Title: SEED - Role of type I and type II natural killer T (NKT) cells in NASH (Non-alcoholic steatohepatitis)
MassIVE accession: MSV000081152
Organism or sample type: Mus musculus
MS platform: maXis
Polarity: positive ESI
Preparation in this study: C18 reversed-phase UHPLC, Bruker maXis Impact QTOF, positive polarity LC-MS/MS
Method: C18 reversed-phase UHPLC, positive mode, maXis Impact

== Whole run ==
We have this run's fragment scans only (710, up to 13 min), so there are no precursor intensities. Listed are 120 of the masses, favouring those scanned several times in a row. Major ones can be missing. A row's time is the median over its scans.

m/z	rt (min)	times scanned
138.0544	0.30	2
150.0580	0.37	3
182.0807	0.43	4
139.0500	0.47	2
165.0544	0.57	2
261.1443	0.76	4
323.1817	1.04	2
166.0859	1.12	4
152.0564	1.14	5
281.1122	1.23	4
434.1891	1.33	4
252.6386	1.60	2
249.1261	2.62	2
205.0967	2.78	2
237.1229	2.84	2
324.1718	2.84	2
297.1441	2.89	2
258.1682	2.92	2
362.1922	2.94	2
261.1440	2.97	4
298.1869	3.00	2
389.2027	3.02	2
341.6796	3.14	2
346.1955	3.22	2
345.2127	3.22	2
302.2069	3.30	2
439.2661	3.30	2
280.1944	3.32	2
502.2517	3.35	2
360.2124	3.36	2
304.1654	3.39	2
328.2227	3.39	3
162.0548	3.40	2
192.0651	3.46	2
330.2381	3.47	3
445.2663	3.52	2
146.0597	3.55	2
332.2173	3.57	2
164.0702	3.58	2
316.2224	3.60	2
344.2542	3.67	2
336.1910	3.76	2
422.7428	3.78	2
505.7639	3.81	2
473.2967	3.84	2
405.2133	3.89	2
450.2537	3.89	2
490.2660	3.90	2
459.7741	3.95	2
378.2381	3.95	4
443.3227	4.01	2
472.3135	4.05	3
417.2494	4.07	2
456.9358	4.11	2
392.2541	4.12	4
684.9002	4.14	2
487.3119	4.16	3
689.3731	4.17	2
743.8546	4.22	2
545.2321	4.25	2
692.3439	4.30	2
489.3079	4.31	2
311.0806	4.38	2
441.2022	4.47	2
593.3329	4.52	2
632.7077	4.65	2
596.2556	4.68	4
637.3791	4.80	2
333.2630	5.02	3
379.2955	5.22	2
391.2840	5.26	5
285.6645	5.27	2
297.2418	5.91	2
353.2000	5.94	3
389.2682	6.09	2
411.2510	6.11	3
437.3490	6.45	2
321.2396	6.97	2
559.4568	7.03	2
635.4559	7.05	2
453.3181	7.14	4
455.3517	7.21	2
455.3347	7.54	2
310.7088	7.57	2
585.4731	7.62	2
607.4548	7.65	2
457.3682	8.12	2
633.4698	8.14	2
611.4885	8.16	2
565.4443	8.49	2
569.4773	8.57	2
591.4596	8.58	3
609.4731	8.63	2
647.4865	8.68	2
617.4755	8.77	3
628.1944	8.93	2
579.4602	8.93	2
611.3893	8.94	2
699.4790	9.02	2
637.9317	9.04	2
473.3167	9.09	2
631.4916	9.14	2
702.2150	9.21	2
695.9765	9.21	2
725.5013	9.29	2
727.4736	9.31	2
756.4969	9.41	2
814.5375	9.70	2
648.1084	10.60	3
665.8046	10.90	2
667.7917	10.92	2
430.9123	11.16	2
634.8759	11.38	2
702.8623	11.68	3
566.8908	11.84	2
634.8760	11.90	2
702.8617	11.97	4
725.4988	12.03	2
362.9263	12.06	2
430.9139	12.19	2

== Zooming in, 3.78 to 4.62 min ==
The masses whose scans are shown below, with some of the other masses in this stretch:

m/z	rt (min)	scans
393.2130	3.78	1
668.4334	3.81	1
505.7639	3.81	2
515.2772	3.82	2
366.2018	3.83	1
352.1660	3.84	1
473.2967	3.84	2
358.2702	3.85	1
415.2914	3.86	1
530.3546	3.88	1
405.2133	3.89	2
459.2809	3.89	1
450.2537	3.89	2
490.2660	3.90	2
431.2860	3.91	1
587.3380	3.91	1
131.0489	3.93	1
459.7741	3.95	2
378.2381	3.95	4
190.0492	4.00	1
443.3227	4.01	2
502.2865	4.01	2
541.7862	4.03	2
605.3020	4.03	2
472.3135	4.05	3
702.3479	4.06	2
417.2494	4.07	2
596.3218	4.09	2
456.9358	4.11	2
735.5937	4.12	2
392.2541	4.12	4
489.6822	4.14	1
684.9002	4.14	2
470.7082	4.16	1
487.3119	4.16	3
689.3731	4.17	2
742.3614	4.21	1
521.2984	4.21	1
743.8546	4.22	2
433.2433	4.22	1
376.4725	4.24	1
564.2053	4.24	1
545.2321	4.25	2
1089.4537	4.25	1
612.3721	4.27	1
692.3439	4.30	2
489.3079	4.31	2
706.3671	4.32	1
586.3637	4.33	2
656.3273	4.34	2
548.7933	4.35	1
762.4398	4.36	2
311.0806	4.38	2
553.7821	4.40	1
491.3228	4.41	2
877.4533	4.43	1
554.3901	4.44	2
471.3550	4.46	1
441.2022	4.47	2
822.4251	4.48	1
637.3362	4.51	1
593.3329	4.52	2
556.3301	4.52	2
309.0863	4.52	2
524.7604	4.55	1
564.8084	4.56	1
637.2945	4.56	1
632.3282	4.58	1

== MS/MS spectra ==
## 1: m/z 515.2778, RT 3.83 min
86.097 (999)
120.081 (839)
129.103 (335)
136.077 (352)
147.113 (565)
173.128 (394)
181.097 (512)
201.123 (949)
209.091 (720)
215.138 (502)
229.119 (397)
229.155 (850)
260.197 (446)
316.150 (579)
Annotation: Small ions: 147.113 C6H15N2O2+, 86.097 C5H12N+.

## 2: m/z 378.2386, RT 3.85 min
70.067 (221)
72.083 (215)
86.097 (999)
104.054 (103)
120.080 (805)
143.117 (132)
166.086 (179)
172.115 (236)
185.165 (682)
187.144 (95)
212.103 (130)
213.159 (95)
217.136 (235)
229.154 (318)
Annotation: Composition C20H32N3O4+; not identified further. Confidence 1.00.
Assigned peaks: 143.117 = C7H15N2O+; 166.086 = C9H12NO2+; 185.165 = C10H21N2O+; 187.144 = C9H19N2O2+; 212.103 = C9H14N3O3+; 213.159 = C11H21N2O2+; 229.154 = C11H21N2O3+

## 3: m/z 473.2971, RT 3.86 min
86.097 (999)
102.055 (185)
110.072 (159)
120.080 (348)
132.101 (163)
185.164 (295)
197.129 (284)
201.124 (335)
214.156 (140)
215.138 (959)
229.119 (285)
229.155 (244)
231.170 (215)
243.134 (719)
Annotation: C22H41N4O7+; most likely C22H40N4O7 as [M+H]+. No structure assigned. Confidence 0.96.
Assigned peaks: 102.055 = C4H8NO2+; 110.072 = C5H8N3+; 132.101 = C6H14NO2+; 185.164 = C10H21N2O+; 197.129 = C10H17N2O2+; 201.124 = C9H17N2O3+; 215.138 = C10H19N2O3+; 229.119 = C10H17N2O4+; 229.155 = C11H21N2O3+; 231.170 = C11H23N2O3+; 243.134 = C11H19N2O4+

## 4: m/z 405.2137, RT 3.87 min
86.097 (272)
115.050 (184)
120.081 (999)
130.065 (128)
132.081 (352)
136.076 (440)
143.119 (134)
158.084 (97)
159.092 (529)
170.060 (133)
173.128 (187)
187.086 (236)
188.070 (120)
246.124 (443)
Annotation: Tentatively CCC(C)C(NC(=O)C(Cc1c[nH]c2ccccc12)NC(=O)C(N)CO)C(=O)O or a related isomer (C20H28N4O5, [M+H]+). Confidence 0.52.
Assigned peaks: 115.050 = C4H7N2O2+; 130.065 = C9H8N+; 132.081 = C9H10N+; 136.076 = C8H10NO+; 143.119 = C7H15N2O+; 159.092 = C10H11N2+; 170.060 = C11H8NO+; 173.128 = C8H17N2O2+; 187.086 = C11H11N2O+; 188.070 = C11H10NO2+; 246.124 = C13H16N3O2+
Possible structures for C20H28N4O5 [M+H]+ (probability): CCC(C)C(NC(=O)C(Cc1c[nH]c2ccccc12)NC(=O)C(N)CO)C(=O)O (0.17); CC(C)CC(NC(=O)C(Cc1c[nH]c2ccccc12)NC(=O)C(N)CO)C(=O)O (0.10); none of these (0.73)

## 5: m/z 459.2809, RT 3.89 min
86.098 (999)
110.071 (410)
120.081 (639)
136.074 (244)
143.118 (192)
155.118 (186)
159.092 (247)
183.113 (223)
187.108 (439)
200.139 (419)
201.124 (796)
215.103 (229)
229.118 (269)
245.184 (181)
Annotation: C21H39N4O7+; most likely C21H38N4O7 as [M+H]+. No structure assigned. This scan alone may not settle the call. Confidence 0.73.
Assigned peaks: 110.071 = C5H8N3+; 136.074 = C6H8N4+•; 143.118 = C7H15N2O+; 155.118 = C8H15N2O+; 159.092 = C10H11N2+; 183.113 = C9H15N2O2+; 187.108 = C8H15N2O3+; 200.139 = C9H18N3O2+; 201.124 = C9H17N2O3+; 215.103 = C9H15N2O4+; 229.118 = C10H17N2O4+

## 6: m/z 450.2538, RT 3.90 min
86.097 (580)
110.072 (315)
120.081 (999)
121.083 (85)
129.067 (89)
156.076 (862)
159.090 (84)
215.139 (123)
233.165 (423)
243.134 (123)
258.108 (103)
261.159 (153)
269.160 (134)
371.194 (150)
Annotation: Small ions: 156.076 C6H10N3O2+.

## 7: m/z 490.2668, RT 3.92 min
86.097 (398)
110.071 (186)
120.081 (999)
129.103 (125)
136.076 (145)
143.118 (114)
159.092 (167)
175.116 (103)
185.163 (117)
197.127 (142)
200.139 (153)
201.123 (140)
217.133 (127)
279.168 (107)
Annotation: C24H36N5O6+; most likely C24H35N5O6 as [M+H]+. No structure assigned. This scan alone may not settle the call. Confidence 0.91.
Assigned peaks: 110.071 = C5H8N3+; 129.103 = C6H13N2O+; 136.076 = C8H10NO+; 143.118 = C7H15N2O+; 159.092 = C10H11N2+; 200.139 = C9H18N3O2+; 201.123 = C9H17N2O3+; 217.133 = C13H17N2O+

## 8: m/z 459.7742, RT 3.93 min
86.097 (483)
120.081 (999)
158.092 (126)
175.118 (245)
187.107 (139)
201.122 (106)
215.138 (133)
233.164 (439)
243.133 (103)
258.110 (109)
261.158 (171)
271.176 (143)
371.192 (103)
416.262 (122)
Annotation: Small ions: 158.092 C6H12N3O2+.

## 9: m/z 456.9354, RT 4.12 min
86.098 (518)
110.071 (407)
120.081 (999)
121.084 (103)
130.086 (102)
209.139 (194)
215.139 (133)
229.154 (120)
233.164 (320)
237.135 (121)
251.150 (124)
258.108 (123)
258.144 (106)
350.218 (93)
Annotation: Small ions: 130.086 C6H12NO2+, 110.071 C5H8N3+.

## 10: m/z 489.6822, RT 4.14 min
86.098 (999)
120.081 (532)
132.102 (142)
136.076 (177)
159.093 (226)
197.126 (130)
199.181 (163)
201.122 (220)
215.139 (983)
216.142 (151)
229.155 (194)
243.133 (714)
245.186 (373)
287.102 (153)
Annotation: Small ions: 136.076 C8H10NO+, 132.102 C6H14NO2+.

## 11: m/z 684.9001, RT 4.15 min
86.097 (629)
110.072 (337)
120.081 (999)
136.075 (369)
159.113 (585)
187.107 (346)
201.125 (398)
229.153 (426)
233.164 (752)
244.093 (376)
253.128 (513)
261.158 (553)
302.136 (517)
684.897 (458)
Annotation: Small ions: 136.075 C8H10NO+.

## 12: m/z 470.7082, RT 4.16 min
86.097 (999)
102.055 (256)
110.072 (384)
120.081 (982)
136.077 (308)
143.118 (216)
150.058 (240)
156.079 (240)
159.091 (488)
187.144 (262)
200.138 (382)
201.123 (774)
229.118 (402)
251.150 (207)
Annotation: Small ions: 159.091 C10H11N2+, 143.118 C7H15N2O+, 102.055 C4H8NO2+.

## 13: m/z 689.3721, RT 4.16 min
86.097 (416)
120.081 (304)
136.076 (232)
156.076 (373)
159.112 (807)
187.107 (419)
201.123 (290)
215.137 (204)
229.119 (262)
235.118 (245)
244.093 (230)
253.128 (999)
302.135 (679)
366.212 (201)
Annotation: Small ions: 156.076 C6H10N3O2+, 136.076 C8H10NO+.

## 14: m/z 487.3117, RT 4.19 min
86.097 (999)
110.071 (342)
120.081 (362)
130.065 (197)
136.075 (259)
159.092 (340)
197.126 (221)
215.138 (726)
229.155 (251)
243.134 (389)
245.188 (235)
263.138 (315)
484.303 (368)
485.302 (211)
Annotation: C23H43N4O7+; most likely C23H42N4O7 as [M+H]+. No structure assigned. Confidence 0.91.
Assigned peaks: 110.071 = C5H8N3+; 130.065 = C9H8N+; 136.075 = C8H10NO+; 159.092 = C10H11N2+; 215.138 = C10H19N2O3+; 229.155 = C11H21N2O3+; 243.134 = C11H19N2O4+; 245.188 = C15H23N3+•; 263.138 = C14H19N2O3+

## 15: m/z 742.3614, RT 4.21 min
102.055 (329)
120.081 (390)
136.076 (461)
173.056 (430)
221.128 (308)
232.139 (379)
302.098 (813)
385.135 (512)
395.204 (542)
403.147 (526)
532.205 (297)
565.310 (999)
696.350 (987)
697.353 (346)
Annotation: Small ions: 136.076 C8H10NO+, 102.055 C4H8NO2+.

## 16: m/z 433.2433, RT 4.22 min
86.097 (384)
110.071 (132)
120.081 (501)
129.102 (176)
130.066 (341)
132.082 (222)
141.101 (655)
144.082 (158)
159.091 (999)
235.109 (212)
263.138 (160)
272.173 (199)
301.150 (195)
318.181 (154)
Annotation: Small ions: 159.091 C10H11N2+, 130.066 C9H8N+, 129.102 C6H13N2O+, 110.071 C5H8N3+.

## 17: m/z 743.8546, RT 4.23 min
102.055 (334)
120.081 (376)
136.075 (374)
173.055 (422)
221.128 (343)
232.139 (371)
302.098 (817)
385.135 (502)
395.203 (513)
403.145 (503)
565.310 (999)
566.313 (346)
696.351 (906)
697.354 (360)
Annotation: Small ions: 173.055 C6H9N2O4+, 102.055 C4H8NO2+.

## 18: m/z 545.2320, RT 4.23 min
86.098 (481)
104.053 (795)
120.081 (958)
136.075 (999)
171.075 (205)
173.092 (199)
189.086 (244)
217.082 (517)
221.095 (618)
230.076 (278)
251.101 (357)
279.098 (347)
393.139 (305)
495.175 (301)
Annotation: Small ions: 173.092 C7H13N2O3+.

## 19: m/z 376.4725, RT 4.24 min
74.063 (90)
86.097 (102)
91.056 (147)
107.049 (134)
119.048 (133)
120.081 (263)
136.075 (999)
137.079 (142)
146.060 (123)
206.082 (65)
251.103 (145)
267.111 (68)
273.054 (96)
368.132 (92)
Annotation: Small ions: 107.049 C7H7O+, 86.097 C5H12N+.

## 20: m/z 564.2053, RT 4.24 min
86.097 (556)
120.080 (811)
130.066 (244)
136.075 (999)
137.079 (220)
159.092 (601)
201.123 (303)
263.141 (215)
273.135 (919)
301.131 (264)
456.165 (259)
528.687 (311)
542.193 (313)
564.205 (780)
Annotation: Small ions: 136.075 C8H10NO+.

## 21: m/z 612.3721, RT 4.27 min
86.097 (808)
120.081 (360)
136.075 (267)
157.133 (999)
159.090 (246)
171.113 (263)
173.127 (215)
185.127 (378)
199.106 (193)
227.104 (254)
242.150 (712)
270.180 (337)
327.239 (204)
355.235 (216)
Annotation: Small ions: 171.113 C8H15N2O2+, 157.133 C8H17N2O+.

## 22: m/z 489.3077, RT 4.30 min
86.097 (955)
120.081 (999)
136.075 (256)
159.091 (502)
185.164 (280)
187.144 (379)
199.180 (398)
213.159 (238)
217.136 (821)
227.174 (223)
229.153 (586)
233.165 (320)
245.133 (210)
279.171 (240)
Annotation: C26H41N4O5+; most likely C26H40N4O5 as [M+H]+. No structure assigned. Confidence 0.84.
Assigned peaks: 136.075 = C8H10NO+; 159.091 = C10H11N2+; 187.144 = C9H19N2O2+; 199.180 = C11H23N2O+; 213.159 = C11H21N2O2+; 229.153 = C11H21N2O3+; 233.165 = C14H21N2O+; 245.133 = C19H17+; 279.171 = C15H23N2O3+

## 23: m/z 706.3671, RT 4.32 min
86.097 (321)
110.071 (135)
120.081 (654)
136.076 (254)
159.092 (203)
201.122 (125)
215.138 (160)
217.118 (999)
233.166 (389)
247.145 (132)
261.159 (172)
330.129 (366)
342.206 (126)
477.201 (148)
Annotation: Small ions: 159.092 C10H11N2+, 136.076 C8H10NO+, 110.071 C5H8N3+.

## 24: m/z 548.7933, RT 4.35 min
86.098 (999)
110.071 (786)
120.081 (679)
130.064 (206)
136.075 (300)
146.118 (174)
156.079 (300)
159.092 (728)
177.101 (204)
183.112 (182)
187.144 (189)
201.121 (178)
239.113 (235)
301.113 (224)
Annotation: Small ions: 159.092 C10H11N2+, 146.118 C7H16NO2+, 136.075 C8H10NO+, 110.071 C5H8N3+.

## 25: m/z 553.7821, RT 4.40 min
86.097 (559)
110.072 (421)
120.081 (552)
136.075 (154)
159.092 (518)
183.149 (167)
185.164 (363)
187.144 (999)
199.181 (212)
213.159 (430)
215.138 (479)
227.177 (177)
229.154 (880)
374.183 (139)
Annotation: Small ions: 159.092 C10H11N2+.

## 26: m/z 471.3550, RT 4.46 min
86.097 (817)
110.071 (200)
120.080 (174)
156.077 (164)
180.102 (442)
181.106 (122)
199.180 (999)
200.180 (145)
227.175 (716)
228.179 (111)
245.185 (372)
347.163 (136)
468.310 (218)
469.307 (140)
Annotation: C24H47N4O5+; most likely C24H46N4O5 as [M+H]+. No structure assigned. Confidence 0.81.
Assigned peaks: 110.071 = C5H8N3+; 156.077 = C6H10N3O2+; 180.102 = C10H14NO2+; 199.180 = C11H23N2O+; 227.175 = C12H23N2O2+; 245.185 = C12H25N2O3+

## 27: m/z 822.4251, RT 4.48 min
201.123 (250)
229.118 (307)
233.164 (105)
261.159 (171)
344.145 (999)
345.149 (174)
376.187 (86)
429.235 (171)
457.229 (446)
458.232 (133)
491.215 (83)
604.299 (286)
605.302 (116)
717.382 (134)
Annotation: C38H60N7O13+; most likely C38H59N7O13 as [M+H]+. No structure assigned. Confidence 0.78.
Assigned peaks: 201.123 = C9H17N2O3+; 229.118 = C10H17N2O4+; 233.164 = C14H21N2O+; 261.159 = C15H21N2O2+; 717.382 = C35H53N6O10+

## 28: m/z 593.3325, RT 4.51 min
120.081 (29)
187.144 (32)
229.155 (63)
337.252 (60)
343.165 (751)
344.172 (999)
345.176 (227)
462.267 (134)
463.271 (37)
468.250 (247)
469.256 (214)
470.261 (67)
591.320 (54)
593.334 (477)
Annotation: C33H45N4O6+; most likely C33H44N4O6 as [M+H]+. No structure assigned. Confidence 0.71. Likely class: Tetrapyrroles and derivatives.
Assigned peaks: 229.155 = C11H21N2O3+; 337.252 = C24H33O+; 343.165 = C19H23N2O4+; 344.172 = C19H24N2O4+•; 462.267 = C32H34N2O+•; 593.334 = C33H45N4O6+ precursor
Possible structures for C33H44N4O6 [M+H]+ (probability): CCC1=C(C)C(Cc2[nH]c(C=C3N=C(CC4NC(=O)C(C)C4CC)C(C)=C3CCC(=O)O)c(CCC(=O)O)c2C)NC1=O (in silico) (0.16); none of these (0.84)

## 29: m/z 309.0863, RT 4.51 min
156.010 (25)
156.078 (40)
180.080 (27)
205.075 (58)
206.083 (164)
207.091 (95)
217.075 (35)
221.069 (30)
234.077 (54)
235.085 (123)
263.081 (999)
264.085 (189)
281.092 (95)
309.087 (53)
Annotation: Likely Flazin, O=C(O)c1cc2c([nH]c3ccccc32)c(-c2ccc(CO)o2)n1 (C17H12N2O4, [M+H]+). Confidence 0.81.
Assigned peaks: 205.075 = C14H9N2+; 207.091 = C14H11N2+; 235.085 = C15H11N2O+; 263.081 = C16H11N2O2+; 281.092 = C16H13N2O3+; 309.087 = C17H13N2O4+ precursor
Possible structures for C17H12N2O4 [M+H]+ (probability): Flazin, O=C(O)c1cc2c([nH]c3ccccc32)c(-c2ccc(CO)o2)n1 (0.81); none of these (0.19)

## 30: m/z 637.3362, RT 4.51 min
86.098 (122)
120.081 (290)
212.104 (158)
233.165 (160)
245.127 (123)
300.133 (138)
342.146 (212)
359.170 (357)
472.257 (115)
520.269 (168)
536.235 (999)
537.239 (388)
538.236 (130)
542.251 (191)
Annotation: Unassigned.

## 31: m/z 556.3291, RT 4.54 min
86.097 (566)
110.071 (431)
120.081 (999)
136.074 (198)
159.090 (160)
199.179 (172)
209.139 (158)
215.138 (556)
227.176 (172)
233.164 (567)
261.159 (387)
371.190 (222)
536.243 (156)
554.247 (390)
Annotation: Small ions: 110.071 C5H8N3+, 86.097 C5H12N+.

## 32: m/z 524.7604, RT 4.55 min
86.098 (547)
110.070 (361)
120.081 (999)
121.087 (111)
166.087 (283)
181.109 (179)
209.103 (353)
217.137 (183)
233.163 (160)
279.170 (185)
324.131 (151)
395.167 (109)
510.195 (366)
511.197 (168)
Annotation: No confident match or formula.

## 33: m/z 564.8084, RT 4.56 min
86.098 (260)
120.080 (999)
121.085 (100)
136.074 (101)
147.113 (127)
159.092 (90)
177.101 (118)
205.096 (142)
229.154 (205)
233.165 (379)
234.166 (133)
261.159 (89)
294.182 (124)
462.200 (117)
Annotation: Small ions: 159.092 C10H11N2+, 147.113 C6H15N2O2+.

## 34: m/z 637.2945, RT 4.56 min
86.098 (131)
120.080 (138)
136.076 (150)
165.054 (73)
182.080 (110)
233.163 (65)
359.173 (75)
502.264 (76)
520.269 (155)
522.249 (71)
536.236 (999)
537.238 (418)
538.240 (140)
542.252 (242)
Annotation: Comes out with scan 28, and the two masses fit one molecule, C33H44N4O6, as [M+H]+ there and [M+2Na-H]+ here. From this scan alone: Small ions: 136.076 C8H10NO+.

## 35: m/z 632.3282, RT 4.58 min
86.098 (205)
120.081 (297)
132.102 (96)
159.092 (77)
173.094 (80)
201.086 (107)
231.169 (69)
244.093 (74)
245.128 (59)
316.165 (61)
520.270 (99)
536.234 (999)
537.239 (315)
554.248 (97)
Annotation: Small ions: 159.092 C10H11N2+, 132.102 C6H14NO2+.

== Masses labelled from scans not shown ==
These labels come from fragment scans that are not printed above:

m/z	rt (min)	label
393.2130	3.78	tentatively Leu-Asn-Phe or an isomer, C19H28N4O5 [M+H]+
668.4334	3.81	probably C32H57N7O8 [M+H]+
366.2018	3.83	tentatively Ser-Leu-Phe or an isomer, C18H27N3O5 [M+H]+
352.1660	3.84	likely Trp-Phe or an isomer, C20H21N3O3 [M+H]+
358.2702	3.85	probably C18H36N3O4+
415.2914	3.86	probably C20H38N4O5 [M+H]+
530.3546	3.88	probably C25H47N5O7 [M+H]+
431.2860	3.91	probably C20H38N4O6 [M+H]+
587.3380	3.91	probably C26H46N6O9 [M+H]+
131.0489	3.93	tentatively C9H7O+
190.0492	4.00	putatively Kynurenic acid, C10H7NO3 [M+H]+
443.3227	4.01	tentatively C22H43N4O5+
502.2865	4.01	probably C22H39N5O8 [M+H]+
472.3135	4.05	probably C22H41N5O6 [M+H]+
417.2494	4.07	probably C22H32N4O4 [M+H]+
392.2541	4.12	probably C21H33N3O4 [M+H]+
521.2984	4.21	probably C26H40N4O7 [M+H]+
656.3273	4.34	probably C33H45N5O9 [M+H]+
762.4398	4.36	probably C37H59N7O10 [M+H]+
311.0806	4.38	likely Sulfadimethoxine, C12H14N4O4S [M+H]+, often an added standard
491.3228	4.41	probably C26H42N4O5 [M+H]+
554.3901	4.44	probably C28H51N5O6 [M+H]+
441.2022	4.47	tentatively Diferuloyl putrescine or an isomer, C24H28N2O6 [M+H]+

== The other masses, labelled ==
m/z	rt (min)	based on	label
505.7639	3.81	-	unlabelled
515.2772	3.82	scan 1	unlabelled
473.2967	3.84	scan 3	probably C22H40N4O7 [M+H]+
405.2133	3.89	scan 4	tentatively CCC(C)C(NC(=O)C(Cc1c[nH]c2ccccc12)NC(=O)C(N)CO)C(=O)O or an isomer, C20H28N4O5 [M+H]+
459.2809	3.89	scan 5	probably C21H38N4O7 [M+H]+
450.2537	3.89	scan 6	unlabelled
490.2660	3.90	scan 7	probably C24H35N5O6 [M+H]+
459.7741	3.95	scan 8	unlabelled
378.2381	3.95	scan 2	C20H32N3O4+
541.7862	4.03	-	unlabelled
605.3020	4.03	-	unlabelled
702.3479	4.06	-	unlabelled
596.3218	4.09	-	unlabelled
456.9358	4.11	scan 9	unlabelled
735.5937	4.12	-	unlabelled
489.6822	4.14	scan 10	unlabelled
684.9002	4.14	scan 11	unlabelled
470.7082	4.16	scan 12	unlabelled
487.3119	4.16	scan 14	probably C23H42N4O7 [M+H]+
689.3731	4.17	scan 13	unlabelled
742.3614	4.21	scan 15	unlabelled
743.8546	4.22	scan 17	unlabelled
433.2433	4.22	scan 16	unlabelled
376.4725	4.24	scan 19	unlabelled
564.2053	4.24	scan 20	unlabelled
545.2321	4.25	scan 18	unlabelled
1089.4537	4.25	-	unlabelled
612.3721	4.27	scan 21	unlabelled
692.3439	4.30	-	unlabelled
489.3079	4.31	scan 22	probably C26H40N4O5 [M+H]+
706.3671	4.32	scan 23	unlabelled
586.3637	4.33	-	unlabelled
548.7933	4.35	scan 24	unlabelled
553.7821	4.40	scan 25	unlabelled
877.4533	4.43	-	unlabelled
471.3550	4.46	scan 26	probably C24H46N4O5 [M+H]+
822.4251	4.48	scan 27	probably C38H59N7O13 [M+H]+
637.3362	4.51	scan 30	unlabelled
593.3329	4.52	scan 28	probably C33H44N4O6 [M+H]+
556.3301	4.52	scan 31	unlabelled
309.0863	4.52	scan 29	likely Flazin, C17H12N2O4 [M+H]+
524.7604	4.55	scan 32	unlabelled
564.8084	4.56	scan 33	unlabelled
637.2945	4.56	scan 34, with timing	probably [M+2Na-H]+ of the molecule that gives 593.3329 (C33H44N4O6)
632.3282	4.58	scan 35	unlabelled

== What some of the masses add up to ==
- At 4.52 min, 2 masses probably come from one molecule, C33H44N4O6: 593.3329 [M+H]+ and 637.2945 [M+2Na-H]+.